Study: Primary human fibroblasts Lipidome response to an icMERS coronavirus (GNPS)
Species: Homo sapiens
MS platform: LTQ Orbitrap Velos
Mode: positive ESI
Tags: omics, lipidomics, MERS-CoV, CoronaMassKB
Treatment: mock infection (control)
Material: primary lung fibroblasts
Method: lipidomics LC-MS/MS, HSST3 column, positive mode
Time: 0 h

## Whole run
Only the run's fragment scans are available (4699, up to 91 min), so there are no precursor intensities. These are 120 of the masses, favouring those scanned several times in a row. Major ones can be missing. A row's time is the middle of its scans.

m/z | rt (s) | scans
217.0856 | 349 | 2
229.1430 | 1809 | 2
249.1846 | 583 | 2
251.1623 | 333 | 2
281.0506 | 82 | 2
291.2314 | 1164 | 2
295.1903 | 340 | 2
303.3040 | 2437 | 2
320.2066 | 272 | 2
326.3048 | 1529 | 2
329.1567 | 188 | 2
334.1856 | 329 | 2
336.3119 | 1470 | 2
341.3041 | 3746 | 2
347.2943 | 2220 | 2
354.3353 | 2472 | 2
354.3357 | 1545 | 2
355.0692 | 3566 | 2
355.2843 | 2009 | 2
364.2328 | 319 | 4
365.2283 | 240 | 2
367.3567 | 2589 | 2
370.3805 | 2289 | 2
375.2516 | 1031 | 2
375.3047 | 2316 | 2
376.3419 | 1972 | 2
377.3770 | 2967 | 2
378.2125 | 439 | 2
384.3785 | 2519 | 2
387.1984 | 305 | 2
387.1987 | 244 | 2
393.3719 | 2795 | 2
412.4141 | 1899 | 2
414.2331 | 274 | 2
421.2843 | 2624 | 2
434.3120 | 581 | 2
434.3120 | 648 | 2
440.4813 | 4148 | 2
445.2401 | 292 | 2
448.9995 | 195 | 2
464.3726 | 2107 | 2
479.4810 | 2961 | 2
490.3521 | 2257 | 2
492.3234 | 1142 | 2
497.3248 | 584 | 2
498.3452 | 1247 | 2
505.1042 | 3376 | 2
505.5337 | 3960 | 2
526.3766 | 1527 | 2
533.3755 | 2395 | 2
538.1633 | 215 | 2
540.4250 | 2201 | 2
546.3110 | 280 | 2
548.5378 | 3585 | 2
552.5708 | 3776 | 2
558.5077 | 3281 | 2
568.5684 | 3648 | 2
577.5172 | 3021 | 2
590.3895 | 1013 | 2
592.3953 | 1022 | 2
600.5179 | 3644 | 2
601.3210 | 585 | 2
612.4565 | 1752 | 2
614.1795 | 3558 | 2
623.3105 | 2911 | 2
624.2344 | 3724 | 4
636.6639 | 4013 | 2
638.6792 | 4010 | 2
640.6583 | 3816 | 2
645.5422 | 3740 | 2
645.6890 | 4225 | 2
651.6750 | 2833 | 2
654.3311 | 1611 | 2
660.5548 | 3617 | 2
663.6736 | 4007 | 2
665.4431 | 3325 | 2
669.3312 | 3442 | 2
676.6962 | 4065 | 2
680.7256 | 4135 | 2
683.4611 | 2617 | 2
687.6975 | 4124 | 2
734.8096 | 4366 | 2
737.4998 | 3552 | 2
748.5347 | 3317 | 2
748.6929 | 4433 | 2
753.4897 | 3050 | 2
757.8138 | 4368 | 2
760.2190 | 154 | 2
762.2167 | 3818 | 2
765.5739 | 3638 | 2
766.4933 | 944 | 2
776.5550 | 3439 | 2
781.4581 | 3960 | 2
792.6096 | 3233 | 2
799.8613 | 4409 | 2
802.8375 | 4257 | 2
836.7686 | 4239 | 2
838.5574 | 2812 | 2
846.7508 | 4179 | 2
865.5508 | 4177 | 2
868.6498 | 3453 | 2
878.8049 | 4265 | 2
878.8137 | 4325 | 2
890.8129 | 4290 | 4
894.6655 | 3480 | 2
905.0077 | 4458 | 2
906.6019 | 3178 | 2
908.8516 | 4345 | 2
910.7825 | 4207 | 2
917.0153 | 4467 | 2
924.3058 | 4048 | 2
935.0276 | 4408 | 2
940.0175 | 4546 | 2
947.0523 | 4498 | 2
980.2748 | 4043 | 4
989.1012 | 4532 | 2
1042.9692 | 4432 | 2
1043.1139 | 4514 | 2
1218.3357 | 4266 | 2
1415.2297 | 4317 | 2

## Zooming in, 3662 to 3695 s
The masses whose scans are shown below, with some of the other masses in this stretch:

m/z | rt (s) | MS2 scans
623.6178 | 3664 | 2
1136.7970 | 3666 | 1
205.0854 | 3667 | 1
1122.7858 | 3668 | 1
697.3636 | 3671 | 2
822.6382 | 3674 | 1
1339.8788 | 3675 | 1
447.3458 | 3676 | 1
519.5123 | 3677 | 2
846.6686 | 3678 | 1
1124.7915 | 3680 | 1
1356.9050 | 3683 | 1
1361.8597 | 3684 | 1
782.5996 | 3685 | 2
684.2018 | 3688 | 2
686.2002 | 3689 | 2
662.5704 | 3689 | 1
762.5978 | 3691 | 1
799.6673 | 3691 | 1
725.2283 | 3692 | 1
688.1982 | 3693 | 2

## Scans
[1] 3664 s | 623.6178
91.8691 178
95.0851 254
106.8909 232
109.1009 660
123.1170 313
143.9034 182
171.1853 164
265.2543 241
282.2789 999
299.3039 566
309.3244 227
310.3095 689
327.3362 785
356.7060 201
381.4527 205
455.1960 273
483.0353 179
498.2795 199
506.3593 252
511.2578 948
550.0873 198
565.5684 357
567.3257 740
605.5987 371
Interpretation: Reads as inorganic or metal-containing ion. This scan alone may not settle the call. Estimated probability 0.78.

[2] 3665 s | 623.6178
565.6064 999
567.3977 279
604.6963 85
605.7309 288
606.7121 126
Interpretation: Reads as inorganic or metal-containing ion. This scan alone may not settle the call. Estimated probability 0.78.

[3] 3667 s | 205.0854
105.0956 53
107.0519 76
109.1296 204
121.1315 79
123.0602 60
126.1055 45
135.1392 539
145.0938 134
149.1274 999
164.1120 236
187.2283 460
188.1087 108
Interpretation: The ion is C12H13O3+. This scan alone may not settle the call. Much of the strong signal is not assigned to this ion.

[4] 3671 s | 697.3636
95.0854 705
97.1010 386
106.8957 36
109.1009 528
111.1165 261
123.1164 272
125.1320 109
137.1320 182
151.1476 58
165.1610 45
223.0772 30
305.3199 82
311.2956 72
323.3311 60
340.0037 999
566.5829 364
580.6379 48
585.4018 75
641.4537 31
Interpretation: By mass alone: 151.1476 C11H19+, 137.1320 C10H17+, 125.1320 C9H17+, 123.1164 C9H15+, 111.1165 C8H15+, 109.1009 C8H13+, 97.1010 C7H13+, 95.0854 C7H11+. Formula: undetermined. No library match.

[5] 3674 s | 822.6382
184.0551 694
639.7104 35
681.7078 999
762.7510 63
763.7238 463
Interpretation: Best ion formula, uncertain: C48H89NO7P+. This scan alone may not settle the call. Much of the strong signal is not assigned to this ion.

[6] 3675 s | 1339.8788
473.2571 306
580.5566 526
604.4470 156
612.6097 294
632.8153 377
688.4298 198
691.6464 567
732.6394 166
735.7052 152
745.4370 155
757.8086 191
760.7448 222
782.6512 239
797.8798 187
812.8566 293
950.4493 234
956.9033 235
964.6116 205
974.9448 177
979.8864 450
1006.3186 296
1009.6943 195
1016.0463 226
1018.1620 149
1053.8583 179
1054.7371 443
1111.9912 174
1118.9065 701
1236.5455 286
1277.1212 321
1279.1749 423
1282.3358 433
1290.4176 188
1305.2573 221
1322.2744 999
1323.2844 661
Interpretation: Best ion formula, uncertain: C68H127N2O23+. Another ion of the same compound would help confirm this. Much of the strong signal is not assigned to this ion.

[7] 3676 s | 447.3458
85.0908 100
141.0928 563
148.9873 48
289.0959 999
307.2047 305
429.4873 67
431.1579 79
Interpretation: C28H47O4+; most likely C28H46O4 as [M+H]+. No structure assigned. Much of the strong signal is not assigned to this ion.

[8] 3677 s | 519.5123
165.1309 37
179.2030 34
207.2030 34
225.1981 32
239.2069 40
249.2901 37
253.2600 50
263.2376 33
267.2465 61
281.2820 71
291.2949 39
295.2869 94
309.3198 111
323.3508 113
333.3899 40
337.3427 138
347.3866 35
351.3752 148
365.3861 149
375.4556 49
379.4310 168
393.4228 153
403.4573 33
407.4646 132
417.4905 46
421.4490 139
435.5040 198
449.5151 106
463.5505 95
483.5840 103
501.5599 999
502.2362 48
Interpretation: Best ion formula, uncertain: C35H67O2+. This scan alone may not settle the call. Much of the strong signal is not assigned to this ion.

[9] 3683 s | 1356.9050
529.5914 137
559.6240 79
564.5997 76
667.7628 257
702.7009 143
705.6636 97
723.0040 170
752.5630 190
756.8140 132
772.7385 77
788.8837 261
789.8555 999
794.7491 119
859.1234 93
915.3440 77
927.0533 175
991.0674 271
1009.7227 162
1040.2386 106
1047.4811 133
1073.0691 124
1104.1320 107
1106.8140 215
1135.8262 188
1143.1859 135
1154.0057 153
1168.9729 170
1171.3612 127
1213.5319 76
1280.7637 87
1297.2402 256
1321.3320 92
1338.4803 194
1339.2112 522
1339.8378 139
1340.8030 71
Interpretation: Best ion formula, uncertain: C68H130N3O23+. Another ion of the same compound would help confirm this. Much of the strong signal is not assigned to this ion.

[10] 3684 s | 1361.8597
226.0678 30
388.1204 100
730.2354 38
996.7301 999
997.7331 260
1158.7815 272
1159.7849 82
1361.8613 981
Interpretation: C68H126N2NaO23+; most likely C68H126N2O23 as [M+Na]+. No structure assigned. Estimated probability 0.85.
Assigned peaks:
- m/z 1361.8613 C68H126N2NaO23+ (precursor)
- m/z 1158.7815 C60H113NNaO18+
Structure candidates for C68H126N2O23 [M+Na]+, most likely first:
- Gb4Cer d18:1/24:0, CCCCCCCCCCCCCC=CC(O)C(COC1OC(CO)C(OC2OC(CO)C(OC3OC(CO)C(O)C(OC4OC(CO)C(O)C(O)C4NC(C)=O)C3O)C(O)C2O)C(O)C1O)NC(=O)CCCCCCCCCCCCCCCCCCCCCCC, p=0.12
- other, p=0.88

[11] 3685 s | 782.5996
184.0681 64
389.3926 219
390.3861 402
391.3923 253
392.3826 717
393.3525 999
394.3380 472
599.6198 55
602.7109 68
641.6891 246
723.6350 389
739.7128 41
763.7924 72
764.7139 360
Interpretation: Best ion formula, uncertain: C45H83NO7P+. The selected precursor is its M+2 isotope peak.

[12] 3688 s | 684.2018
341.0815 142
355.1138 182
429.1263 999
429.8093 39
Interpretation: Reads as siloxane background ion. This scan alone may not settle the call. Estimated probability 0.93.

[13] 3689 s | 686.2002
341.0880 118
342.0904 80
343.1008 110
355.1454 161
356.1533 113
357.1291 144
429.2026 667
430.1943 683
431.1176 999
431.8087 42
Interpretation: Reads as siloxane background ion. This scan alone may not settle the call. Estimated probability 0.93.

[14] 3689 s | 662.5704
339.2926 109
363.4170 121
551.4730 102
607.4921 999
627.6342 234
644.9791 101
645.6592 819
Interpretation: Best ion formula, uncertain: C41H76NO5+. This scan alone may not settle the call. Much of the strong signal is not assigned to this ion.

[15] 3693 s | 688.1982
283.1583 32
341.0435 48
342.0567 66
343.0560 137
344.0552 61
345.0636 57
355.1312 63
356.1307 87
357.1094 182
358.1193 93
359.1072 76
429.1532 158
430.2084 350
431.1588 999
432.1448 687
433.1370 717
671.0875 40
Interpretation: Candidate ion formulas, none certain: C29H39NO16P+ 0.09. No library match.

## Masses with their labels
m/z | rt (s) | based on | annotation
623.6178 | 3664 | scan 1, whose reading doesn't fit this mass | unlabelled
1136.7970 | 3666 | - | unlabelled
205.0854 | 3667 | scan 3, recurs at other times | probably C12H13O3+ (the spectrum may be mixed) (perhaps background, or a peak's tail)
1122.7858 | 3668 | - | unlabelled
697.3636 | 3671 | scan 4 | unlabelled
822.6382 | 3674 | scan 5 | tentatively C48H89NO7P+ (the spectrum may be mixed)
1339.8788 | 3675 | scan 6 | tentatively C68H127N2O23+ (the spectrum may be mixed)
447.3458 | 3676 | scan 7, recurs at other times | probably C28H46O4 [M+H]+ (the spectrum may be mixed) (perhaps background, or a peak's tail)
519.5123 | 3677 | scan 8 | tentatively C35H67O2+ (the spectrum may be mixed)
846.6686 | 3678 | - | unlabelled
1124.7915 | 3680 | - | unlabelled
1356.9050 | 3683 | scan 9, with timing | probably [M+NH4]+ of the molecule that gives 1361.8597 (C68H126N2O23)
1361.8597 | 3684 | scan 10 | probably C68H126N2O23 [M+Na]+
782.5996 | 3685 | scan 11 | perhaps an isotope peak of C45H83NO7P+
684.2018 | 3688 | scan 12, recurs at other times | probably a siloxane background ion (perhaps background, or a peak's tail)
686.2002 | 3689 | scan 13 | probably a siloxane background ion
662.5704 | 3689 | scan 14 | tentatively C41H76NO5+ (the spectrum may be mixed)
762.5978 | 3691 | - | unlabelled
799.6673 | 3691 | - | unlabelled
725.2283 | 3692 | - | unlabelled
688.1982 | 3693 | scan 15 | unlabelled

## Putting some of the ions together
- At 3684 s, 2 masses probably come from one molecule, C68H126N2O23: 1361.8597 [M+Na]+ and 1356.9050 [M+NH4]+.